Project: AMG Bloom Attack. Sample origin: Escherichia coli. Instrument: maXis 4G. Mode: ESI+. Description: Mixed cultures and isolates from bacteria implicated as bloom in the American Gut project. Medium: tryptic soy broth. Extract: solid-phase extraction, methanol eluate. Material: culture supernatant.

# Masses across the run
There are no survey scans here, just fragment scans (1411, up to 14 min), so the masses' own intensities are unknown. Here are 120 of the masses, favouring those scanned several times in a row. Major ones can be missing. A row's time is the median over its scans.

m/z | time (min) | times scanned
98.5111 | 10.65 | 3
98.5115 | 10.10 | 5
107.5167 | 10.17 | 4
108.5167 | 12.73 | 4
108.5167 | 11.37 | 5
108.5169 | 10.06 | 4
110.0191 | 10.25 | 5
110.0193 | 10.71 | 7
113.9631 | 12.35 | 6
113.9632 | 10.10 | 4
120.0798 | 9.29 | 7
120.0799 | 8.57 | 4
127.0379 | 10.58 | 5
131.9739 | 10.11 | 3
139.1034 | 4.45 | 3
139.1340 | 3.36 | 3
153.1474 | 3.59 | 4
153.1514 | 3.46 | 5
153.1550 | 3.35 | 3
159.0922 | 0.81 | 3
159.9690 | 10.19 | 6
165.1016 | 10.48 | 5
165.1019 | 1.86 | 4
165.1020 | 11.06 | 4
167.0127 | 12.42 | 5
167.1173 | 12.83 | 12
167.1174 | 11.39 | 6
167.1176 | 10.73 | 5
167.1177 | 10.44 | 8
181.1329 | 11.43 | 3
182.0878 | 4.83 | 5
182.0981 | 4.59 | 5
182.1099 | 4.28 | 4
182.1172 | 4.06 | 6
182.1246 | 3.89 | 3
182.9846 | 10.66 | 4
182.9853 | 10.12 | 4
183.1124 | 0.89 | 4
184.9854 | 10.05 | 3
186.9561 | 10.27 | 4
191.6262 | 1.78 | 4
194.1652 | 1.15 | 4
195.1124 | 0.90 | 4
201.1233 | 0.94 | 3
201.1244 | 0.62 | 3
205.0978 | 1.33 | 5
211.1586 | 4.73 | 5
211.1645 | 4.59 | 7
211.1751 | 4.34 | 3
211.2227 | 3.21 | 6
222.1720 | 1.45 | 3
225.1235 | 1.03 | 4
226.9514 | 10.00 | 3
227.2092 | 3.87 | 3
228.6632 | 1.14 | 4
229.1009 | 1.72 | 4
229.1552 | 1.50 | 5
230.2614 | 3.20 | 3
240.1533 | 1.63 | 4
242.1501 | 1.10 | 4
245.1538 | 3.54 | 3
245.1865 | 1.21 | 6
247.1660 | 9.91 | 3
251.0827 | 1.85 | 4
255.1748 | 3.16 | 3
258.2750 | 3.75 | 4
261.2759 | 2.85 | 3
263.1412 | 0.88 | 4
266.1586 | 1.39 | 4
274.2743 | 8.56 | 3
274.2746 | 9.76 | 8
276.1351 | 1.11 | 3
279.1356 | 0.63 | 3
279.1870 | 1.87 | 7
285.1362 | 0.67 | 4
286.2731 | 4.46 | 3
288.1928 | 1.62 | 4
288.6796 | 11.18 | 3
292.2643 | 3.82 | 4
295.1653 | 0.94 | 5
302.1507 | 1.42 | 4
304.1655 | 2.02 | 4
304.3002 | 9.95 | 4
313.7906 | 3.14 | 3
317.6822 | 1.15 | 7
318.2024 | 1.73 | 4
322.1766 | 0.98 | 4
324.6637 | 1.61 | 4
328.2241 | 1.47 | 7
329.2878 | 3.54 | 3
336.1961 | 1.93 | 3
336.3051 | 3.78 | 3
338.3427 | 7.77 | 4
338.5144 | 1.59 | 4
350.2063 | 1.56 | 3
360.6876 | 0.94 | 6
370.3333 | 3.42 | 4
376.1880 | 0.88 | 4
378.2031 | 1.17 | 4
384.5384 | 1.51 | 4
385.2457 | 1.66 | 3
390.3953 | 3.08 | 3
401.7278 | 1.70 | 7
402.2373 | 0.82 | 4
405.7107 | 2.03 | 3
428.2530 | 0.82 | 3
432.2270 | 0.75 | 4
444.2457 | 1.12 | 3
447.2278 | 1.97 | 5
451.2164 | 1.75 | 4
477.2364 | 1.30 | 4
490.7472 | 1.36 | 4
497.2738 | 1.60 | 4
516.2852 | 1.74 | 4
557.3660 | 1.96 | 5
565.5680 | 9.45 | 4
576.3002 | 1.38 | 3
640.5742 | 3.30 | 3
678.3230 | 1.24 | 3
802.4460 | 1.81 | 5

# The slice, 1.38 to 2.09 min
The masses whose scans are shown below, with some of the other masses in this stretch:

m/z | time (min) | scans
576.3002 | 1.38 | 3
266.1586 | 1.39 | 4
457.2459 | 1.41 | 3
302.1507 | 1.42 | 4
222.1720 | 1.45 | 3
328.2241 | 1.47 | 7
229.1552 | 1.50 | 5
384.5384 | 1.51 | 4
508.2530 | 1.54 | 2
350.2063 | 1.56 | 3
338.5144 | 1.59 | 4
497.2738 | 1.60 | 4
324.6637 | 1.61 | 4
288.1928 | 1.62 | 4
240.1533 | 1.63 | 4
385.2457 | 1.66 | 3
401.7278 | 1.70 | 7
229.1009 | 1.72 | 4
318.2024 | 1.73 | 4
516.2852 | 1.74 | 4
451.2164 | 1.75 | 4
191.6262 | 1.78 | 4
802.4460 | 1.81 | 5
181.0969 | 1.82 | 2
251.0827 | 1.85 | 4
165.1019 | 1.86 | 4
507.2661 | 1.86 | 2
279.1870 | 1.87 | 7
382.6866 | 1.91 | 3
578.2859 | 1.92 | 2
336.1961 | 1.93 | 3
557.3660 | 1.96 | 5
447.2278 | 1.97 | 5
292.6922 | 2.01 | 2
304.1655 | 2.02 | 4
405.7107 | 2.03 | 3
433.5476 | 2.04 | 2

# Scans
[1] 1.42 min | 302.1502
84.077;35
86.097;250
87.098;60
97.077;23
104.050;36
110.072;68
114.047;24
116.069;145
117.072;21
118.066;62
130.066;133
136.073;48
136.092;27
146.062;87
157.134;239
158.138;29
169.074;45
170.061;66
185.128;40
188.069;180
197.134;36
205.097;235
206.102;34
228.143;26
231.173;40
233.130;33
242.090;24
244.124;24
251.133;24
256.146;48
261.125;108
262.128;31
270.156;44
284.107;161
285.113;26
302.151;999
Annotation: The ion is C16H20N3O3+. Estimated probability 0.95. Class: Carboxylic acids and derivatives.
Peak formulas, by exact mass: 86.097 C5H12N+; 97.077 C5H9N2+; 104.050 C7H6N+; 118.066 C8H8N+; 130.066 C9H8N+; 136.073 C3H10N3O3+; 169.074 C11H9N2+; 170.061 C11H8NO+; 188.069 C11H10NO2+; 205.097 C11H13N2O2+ (C5H7NO lost); 233.130 C13H17N2O2+ (C3H3NO lost); 242.090 C13H12N3O2+ (C3H8O lost); 256.146 C15H18N3O+ (CH2O2 lost); 261.125 C14H17N2O3+ (C2H3N lost); 302.151 C16H20N3O3+ precursor

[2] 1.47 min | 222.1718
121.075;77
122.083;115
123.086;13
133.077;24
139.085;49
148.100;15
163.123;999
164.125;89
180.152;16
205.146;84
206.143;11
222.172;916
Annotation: Likely formula C11H19N5 ([M+H]+, ion C11H20N5+). Estimated probability 0.99. Class: Diazines.
Peak formulas, by exact mass: 121.075 C7H9N2+; 163.123 C10H15N2+ (CH5N3 lost); 205.146 C11H17N4+ (NH3 lost); 222.172 C11H20N5+ precursor

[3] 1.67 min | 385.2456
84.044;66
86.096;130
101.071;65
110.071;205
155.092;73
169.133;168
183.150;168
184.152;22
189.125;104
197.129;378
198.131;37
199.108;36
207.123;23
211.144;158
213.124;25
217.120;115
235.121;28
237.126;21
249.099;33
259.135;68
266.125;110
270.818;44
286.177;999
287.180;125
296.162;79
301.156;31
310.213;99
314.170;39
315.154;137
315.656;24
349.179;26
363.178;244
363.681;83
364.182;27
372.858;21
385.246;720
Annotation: Likely formula C18H32N4O5 ([M+H]+, ion C18H33N4O5+). Estimated probability 0.97. Class: Polypeptides.
Peak formulas, by exact mass: 84.044 C4H6NO+; 86.096 C5H12N+; 101.071 C4H9N2O+; 110.071 C5H8N3+; 155.092 C6H11N4O+; 169.133 C9H17N2O+; 183.150 C10H19N2O+; 197.129 C10H17N2O2+; 211.144 C11H19N2O2+; 217.120 C9H17N2O4+; 286.177 C13H24N3O4+ (C5H9NO lost); 310.213 C16H28N3O3+ (C2H5NO2 lost); 385.246 C18H33N4O5+ precursor
Structure candidates for C18H32N4O5 [M+H]+, most likely first: CC(C)CC(NC(=O)C1CCCN1C(=O)C(N)C(C)C)C(=O)NCC(=O)O (in silico), p=0.15; CCC(C)C(NC(=O)C1CCCN1C(=O)C(N)C(C)C)C(=O)NCC(=O)O (in silico), p=0.04; none of these, p=0.81

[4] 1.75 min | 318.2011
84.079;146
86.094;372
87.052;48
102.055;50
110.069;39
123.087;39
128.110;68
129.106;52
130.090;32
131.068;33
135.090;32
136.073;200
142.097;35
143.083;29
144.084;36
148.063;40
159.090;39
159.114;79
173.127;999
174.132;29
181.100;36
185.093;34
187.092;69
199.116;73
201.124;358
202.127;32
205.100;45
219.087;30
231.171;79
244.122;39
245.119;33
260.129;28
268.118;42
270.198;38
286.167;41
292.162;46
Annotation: Likely formula C14H27N3O5 ([M+H]+, ion C14H28N3O5+). Estimated probability 0.95. Class: Carboxylic acids and derivatives.
Peak formulas, by exact mass: 84.079 C5H10N+; 102.055 C4H8NO2+; 159.114 C7H15N2O2+; 173.127 C8H17N2O2+; 201.124 C9H17N2O3+; 231.171 C11H23N2O3+ (C3H5NO2 lost)
Structure candidates for C14H27N3O5 [M+H]+, most likely first: Ser-Leu-Val, CC(C)CC(NC(=O)C(N)CO)C(=O)NC(C(=O)O)C(C)C, p=0.19; Ser-Ile-Val, CCC(C)C(NC(=O)C(N)CO)C(=O)NC(C(=O)O)C(C)C, p=0.11; none of these, p=0.70

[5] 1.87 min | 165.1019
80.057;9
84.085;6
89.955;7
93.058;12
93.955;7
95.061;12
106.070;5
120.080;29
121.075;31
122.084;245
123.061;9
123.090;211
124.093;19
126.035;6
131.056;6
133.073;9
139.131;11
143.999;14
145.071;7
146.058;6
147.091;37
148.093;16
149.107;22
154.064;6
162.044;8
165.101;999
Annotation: Likely formula C9H12N2O ([M+H]+, ion C9H13N2O+). Estimated probability 0.97. Class: Diazines.
Peak formulas, by exact mass: 95.061 C5H7N2+ (C4H6O lost); 120.080 C8H10N+ (CH3NO lost); 121.075 C7H9N2+ (C2H4O lost); 123.090 C7H11N2+ (C2H2O lost); 147.091 C9H11N2+ (H2O lost); 165.101 C9H13N2O+ precursor

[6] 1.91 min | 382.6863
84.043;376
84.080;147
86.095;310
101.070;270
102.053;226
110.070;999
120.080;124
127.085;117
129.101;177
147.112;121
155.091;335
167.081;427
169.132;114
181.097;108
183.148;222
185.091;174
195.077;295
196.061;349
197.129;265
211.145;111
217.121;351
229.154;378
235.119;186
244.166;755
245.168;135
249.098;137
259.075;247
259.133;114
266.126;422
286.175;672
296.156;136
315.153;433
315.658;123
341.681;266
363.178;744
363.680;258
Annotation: By mass alone: 102.053 C4H8NO2+, 101.070 C4H9N2O+, 86.095 C5H12N+, 84.080 C5H10N+. Commonly read as 86.095 (leucine or isoleucine immonium), though other structures fit.

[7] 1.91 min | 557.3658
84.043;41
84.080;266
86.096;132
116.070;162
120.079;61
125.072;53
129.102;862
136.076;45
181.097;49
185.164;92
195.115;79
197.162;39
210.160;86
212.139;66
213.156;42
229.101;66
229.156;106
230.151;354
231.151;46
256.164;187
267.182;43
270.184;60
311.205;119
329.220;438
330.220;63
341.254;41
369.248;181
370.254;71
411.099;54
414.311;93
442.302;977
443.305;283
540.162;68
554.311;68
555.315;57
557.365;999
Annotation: [M+H]+ of C26H48N6O7; a weak lead is CCC(C)C(NC(=O)C(NC(=O)C(CCCCN)NC(=O)C(N)C(C)O)C(C)C)C(=O)N1CCCC1C(=O)O or something close to it. Estimated probability 0.51.
Peak formulas, by exact mass: 84.043 C4H6NO+; 84.080 C5H10N+; 86.096 C5H12N+; 116.070 C5H10NO2+; 120.079 C8H10N+; 125.072 C6H9N2O+; 129.102 C6H13N2O+; 136.076 C8H10NO+; 181.097 C9H13N2O2+; 185.164 C10H21N2O+; 195.115 C15H15+; 210.160 C11H20N3O+; 212.139 C10H18N3O2+; 256.164 C12H22N3O3+; 270.184 C18H24NO+; 329.220 C15H29N4O4+; 341.254 C17H33N4O3+; 442.302 C21H40N5O5+; 557.365 C26H49N6O7+ precursor
Structure candidates for C26H48N6O7 [M+H]+, most likely first: CCC(C)C(NC(=O)C(NC(=O)C(CCCCN)NC(=O)C(N)C(C)O)C(C)C)C(=O)N1CCCC1C(=O)O, p=0.16; none of these, p=0.84

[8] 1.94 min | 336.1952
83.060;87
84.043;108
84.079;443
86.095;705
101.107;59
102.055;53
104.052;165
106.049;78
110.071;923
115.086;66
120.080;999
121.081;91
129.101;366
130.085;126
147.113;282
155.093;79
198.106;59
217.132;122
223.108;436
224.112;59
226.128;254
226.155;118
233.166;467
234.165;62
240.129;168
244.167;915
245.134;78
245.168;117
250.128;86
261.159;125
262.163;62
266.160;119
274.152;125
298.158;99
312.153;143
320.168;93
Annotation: [M+H]+ of C17H25N3O4; a weak lead is Leu-Phe-Gly, CC(C)CC(N)C(=O)NC(Cc1ccccc1)C(=O)NCC(=O)O or something close to it. Estimated probability 0.51. Class: Polypeptides. A better scan would help confirm this.
Peak formulas, by exact mass: 83.060 C4H7N2+; 84.043 C4H6NO+; 84.079 C5H10N+; 86.095 C5H12N+; 101.107 C5H13N2+; 102.055 C4H8NO2+; 106.049 C3H8NO3+; 110.071 C5H8N3+; 115.086 C5H11N2O+; 120.080 C8H10N+; 129.101 C6H13N2O+; 130.085 C6H12NO2+; 147.113 C6H15N2O2+; 217.132 C13H17N2O+; 223.108 C11H15N2O3+; 226.155 C11H20N3O2+; 233.166 C14H21N2O+; 261.159 C15H21N2O2+ (C2H5NO2 lost); 274.152 C15H20N3O2+ (C2H6O2 lost)
Structure candidates for C17H25N3O4 [M+H]+, most likely first: Leu-Phe-Gly, CC(C)CC(N)C(=O)NC(Cc1ccccc1)C(=O)NCC(=O)O, p=0.31; Ile-Phe-Gly, CCC(C)C(N)C(=O)NC(Cc1ccccc1)C(=O)NCC(=O)O, p=0.05; none of these, p=0.64

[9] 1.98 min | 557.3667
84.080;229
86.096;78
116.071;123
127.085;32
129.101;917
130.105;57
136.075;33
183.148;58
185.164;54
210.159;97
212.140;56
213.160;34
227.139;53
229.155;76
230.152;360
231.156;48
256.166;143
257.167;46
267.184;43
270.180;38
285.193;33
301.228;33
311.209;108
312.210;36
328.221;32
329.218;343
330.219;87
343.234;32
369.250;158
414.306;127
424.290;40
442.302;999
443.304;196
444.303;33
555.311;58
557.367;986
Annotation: [M+H]+ of C26H48N6O7; a weak lead is CCC(C)C(NC(=O)C(NC(=O)C(CCCCN)NC(=O)C(N)C(C)O)C(C)C)C(=O)N1CCCC1C(=O)O or something close to it. Estimated probability 0.52.
Peak formulas, by exact mass: 84.080 C5H10N+; 86.096 C5H12N+; 116.071 C5H10NO2+; 129.101 C6H13N2O+; 185.164 C10H21N2O+; 210.159 C11H20N3O+; 212.140 C10H18N3O2+; 227.139 C11H19N2O3+; 229.155 C11H21N2O3+; 256.166 C12H22N3O3+; 311.209 C15H27N4O3+; 329.218 C15H29N4O4+; 424.290 C21H38N5O4+; 442.302 C21H40N5O5+; 557.367 C26H49N6O7+ precursor
Structure candidates for C26H48N6O7 [M+H]+, most likely first: CCC(C)C(NC(=O)C(NC(=O)C(CCCCN)NC(=O)C(N)C(C)O)C(C)C)C(=O)N1CCCC1C(=O)O, p=0.16; none of these, p=0.84

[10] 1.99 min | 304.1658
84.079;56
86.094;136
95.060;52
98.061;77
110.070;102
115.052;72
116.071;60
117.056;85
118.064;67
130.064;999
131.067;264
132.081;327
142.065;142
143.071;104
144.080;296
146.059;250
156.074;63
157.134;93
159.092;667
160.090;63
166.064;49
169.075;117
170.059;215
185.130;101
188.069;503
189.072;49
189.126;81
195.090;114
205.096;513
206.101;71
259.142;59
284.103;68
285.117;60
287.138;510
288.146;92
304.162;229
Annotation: Likely Val-trp, CC(C)C(N)C(=O)NC(Cc1c[nH]c2ccccc12)C(=O)O or a close isomer (C16H21N3O3, [M+H]+). Estimated probability 0.78. Class: Carboxylic acids and derivatives.
Peak formulas, by exact mass: 84.079 C5H10N+; 95.060 C5H7N2+; 98.061 C5H8NO+; 110.070 C5H8N3+; 116.071 C5H10NO2+; 117.056 C5H9O3+; 118.064 C8H8N+; 130.064 C9H8N+; 132.081 C9H10N+; 142.065 C10H8N+; 143.071 C7H11O3+; 144.080 C10H10N+; 146.059 C9H8NO+; 157.134 C8H17N2O+; 159.092 C10H11N2+; 166.064 C12H8N+; 169.075 C11H9N2+; 170.059 C11H8NO+; 185.130 C14H17+; 188.069 C11H10NO2+; 195.090 C13H11N2+; 205.096 C11H13N2O2+ (C5H9NO lost); 259.142 C15H19N2O2+ (CH3NO lost); 287.138 C16H19N2O3+ (NH3 lost); 304.162 C16H22N3O3+ precursor
Structure candidates for C16H21N3O3 [M+H]+, most likely first: Val-trp, CC(C)C(N)C(=O)NC(Cc1c[nH]c2ccccc12)C(=O)O, p=0.18; tryptophylvaline, CC(C)C(NC(=O)C(N)Cc1c[nH]c2ccccc12)C(=O)O, p=0.12; 2-(2-aminopentanoylamino)-3-(1H-indol-3-yl)propanoic acid, CCCC(N)C(=O)NC(Cc1c[nH]c2ccccc12)C(=O)O, p=0.03; none of these, p=0.67

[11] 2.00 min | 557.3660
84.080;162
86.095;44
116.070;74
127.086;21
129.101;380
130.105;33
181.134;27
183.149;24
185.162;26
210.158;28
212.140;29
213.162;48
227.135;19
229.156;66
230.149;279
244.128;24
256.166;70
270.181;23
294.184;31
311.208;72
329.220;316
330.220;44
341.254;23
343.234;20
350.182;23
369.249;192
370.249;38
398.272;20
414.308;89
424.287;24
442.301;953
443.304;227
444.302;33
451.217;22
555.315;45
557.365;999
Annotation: [M+H]+ of C26H48N6O7; a weak lead is CCC(C)C(NC(=O)C(NC(=O)C(CCCCN)NC(=O)C(N)C(C)O)C(C)C)C(=O)N1CCCC1C(=O)O or something close to it. Estimated probability 0.52.
Peak formulas, by exact mass: 84.080 C5H10N+; 86.095 C5H12N+; 116.070 C5H10NO2+; 129.101 C6H13N2O+; 213.162 C16H21+; 230.149 C10H20N3O3+; 329.220 C15H29N4O4+; 369.249 C18H33N4O4+; 442.301 C21H40N5O5+; 557.365 C26H49N6O7+ precursor
Structure candidates for C26H48N6O7 [M+H]+, most likely first: CCC(C)C(NC(=O)C(NC(=O)C(CCCCN)NC(=O)C(N)C(C)O)C(C)C)C(=O)N1CCCC1C(=O)O, p=0.16; none of these, p=0.84

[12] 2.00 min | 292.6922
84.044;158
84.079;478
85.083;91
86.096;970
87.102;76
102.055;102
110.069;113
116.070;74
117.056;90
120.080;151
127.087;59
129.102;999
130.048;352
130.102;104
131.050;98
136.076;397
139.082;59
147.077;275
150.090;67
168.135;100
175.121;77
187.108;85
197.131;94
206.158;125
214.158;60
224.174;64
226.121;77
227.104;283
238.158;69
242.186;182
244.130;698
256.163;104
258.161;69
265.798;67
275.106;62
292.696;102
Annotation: By mass alone: 86.096 C5H12N+, 84.079 C5H10N+. Commonly read as 86.096 (leucine or isoleucine immonium), 84.079 (lysine or pipecolate immonium), though other structures fit.

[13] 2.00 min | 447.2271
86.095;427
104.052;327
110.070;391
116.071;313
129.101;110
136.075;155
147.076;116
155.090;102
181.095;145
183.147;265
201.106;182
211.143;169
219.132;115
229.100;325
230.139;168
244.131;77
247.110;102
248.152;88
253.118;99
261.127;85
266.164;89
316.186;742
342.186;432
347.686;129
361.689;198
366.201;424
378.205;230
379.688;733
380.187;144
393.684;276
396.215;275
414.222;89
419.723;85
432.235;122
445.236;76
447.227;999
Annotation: Likely formula C19H34N4O6S ([M+H]+, ion C19H35N4O6S+). Estimated probability 0.98.
Peak formulas, by exact mass: 86.095 C5H12N+; 104.052 C4H10NS+; 110.070 C5H8N3+; 116.071 C5H10NO2+; 129.101 C6H13N2O+; 136.075 C8H10NO+; 147.076 C5H11N2O3+; 155.090 C9H15S+; 181.095 C9H13N2O2+; 183.147 C10H19N2O+; 201.106 C9H17N2OS+; 211.143 C11H19N2O2+; 219.132 C9H19N2O4+; 230.139 C11H20NO4+; 244.131 C15H18NO2+; 247.110 C10H19N2O3S+; 253.118 C12H17N2O4+; 261.127 C11H21N2O3S+; 266.164 C17H20N3+; 342.186 C16H28N3O3S+; 378.205 C16H32N3O5S+ (C3H3NO lost); 447.227 C19H35N4O6S+ precursor

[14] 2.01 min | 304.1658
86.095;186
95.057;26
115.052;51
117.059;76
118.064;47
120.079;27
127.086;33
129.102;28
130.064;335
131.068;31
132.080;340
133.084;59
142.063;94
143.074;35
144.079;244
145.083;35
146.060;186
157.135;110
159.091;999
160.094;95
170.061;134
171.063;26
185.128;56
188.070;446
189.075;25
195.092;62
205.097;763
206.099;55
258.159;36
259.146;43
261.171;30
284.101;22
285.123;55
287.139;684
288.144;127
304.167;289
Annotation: [M+H]+ of C16H21N3O3; a weak lead is tryptophylvaline, CC(C)C(NC(=O)C(N)Cc1c[nH]c2ccccc12)C(=O)O or something close to it. Estimated probability 0.56. Class: Carboxylic acids and derivatives.
Peak formulas, by exact mass: 86.095 C5H12N+; 118.064 C8H8N+; 130.064 C9H8N+; 132.080 C9H10N+; 142.063 C10H8N+; 144.079 C10H10N+; 146.060 C9H8NO+; 157.135 C8H17N2O+; 159.091 C10H11N2+; 170.061 C11H8NO+; 185.128 C9H17N2O2+; 188.070 C11H10NO2+; 195.092 C13H11N2+; 205.097 C11H13N2O2+ (C5H9NO lost); 287.139 C16H19N2O3+ (NH3 lost); 304.167 C16H22N3O3+ precursor

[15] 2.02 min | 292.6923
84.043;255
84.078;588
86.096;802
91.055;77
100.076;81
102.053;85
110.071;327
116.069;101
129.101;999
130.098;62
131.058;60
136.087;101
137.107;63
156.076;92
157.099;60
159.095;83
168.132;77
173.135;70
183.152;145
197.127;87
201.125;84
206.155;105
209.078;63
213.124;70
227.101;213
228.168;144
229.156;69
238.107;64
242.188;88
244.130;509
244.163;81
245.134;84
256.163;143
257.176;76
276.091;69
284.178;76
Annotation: By mass alone: 86.096 C5H12N+. Commonly read as 86.096 (leucine or isoleucine immonium), though other structures fit.

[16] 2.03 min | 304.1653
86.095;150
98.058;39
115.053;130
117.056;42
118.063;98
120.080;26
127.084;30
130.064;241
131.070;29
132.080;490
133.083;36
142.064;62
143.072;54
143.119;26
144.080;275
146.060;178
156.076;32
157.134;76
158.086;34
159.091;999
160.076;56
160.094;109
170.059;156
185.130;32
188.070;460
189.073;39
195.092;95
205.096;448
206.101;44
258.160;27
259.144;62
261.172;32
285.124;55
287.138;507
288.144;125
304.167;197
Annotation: [M+H]+ of C16H21N3O3; a weak lead is tryptophylvaline, CC(C)C(NC(=O)C(N)Cc1c[nH]c2ccccc12)C(=O)O or something close to it. Estimated probability 0.56. Class: Carboxylic acids and derivatives.
Peak formulas, by exact mass: 86.095 C5H12N+; 115.053 C9H7+; 118.063 C8H8N+; 130.064 C9H8N+; 132.080 C9H10N+; 142.064 C10H8N+; 144.080 C10H10N+; 146.060 C9H8NO+; 157.134 C8H17N2O+; 159.091 C10H11N2+; 160.076 C10H10NO+; 170.059 C11H8NO+; 188.070 C11H10NO2+; 195.092 C13H11N2+; 205.096 C11H13N2O2+ (C5H9NO lost); 259.144 C15H19N2O2+ (CH3NO lost); 287.138 C16H19N2O3+ (NH3 lost); 304.167 C16H22N3O3+ precursor

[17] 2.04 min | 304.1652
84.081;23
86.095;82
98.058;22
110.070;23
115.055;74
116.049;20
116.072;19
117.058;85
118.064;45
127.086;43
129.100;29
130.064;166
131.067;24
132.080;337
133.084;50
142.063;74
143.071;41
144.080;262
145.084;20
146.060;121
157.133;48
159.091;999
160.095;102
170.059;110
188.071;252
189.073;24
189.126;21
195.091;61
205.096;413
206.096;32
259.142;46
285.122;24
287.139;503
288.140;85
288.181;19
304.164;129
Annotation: [M+H]+ of C16H21N3O3; a weak lead is tryptophylvaline, CC(C)C(NC(=O)C(N)Cc1c[nH]c2ccccc12)C(=O)O or something close to it. Estimated probability 0.57. Class: Carboxylic acids and derivatives.
Peak formulas, by exact mass: 86.095 C5H12N+; 115.055 C9H7+; 118.064 C8H8N+; 127.086 C6H11N2O+; 130.064 C9H8N+; 132.080 C9H10N+; 143.071 C7H11O3+; 144.080 C10H10N+; 146.060 C9H8NO+; 157.133 C8H17N2O+; 159.091 C10H11N2+; 170.059 C11H8NO+; 188.071 C11H10NO2+; 195.091 C13H11N2+; 205.096 C11H13N2O2+ (C5H9NO lost); 259.142 C15H19N2O2+ (CH3NO lost); 287.139 C16H19N2O3+ (NH3 lost); 304.164 C16H22N3O3+ precursor

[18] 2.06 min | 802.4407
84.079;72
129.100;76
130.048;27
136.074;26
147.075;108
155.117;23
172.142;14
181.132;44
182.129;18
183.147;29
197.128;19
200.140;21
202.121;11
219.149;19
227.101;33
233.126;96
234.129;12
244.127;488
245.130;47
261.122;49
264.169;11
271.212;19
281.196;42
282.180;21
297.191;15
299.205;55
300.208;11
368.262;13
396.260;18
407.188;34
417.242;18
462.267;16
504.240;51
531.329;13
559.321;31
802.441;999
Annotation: [M+H]+ of C38H59N9O10; a weak lead is CC(NC(=O)C(N)CCCCN)C(=O)NC(C(=O)N1CCCC1C(=O)NC(Cc1ccc(O)cc1)C(=O)N1CCCC1C(=O)NC(CCC(N)=O)C(=O)O)C(C)C or something close to it. Estimated probability 0.56. Class: Carboxylic acids and derivatives.
Peak formulas, by exact mass: 84.079 C5H10N+; 155.117 C8H15N2O+; 181.132 C10H17N2O+; 802.441 C38H60N9O10+ precursor

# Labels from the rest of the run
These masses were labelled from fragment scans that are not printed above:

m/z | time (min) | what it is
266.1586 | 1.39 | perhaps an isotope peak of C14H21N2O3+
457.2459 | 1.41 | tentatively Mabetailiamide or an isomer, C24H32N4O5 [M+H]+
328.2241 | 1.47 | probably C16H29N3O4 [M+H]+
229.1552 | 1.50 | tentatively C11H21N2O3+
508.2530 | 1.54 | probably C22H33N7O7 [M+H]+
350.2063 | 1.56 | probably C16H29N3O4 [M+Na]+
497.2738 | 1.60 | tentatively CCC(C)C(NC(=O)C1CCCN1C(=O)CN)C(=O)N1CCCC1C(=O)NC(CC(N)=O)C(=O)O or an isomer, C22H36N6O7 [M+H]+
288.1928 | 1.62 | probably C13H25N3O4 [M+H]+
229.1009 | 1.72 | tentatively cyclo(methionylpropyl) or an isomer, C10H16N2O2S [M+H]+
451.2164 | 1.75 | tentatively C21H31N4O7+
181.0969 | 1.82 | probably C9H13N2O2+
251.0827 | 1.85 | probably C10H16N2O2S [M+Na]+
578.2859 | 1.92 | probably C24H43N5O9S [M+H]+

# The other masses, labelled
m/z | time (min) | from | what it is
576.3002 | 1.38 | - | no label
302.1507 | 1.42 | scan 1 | C16H20N3O3+
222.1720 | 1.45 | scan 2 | probably C11H19N5 [M+H]+
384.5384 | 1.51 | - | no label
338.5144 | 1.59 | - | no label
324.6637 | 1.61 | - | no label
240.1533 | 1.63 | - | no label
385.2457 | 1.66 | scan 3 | probably C18H32N4O5 [M+H]+
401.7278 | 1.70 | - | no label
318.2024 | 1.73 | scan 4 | probably C14H27N3O5 [M+H]+
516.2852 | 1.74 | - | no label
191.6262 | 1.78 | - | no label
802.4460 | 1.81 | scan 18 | tentatively CC(NC(=O)C(N)CCCCN)C(=O)NC(C(=O)N1CCCC1C(=O)NC(Cc1ccc(O)cc1)C(=O)N1CCCC1C(=O)NC(CCC(N)=O)C(=O)O)C(C)C or an isomer, C38H59N9O10 [M+H]+
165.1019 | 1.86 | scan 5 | probably C9H12N2O [M+H]+
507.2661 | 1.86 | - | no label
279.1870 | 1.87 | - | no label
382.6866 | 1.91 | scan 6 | no label
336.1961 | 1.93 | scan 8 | tentatively Leu-Phe-Gly or an isomer, C17H25N3O4 [M+H]+
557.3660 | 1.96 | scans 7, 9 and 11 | tentatively CCC(C)C(NC(=O)C(NC(=O)C(CCCCN)NC(=O)C(N)C(C)O)C(C)C)C(=O)N1CCCC1C(=O)O or an isomer, C26H48N6O7 [M+H]+
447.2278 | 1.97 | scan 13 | probably C19H34N4O6S [M+H]+
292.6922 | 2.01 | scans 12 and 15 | no label
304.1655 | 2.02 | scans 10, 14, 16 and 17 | likely Val-trp or an isomer, C16H21N3O3 [M+H]+
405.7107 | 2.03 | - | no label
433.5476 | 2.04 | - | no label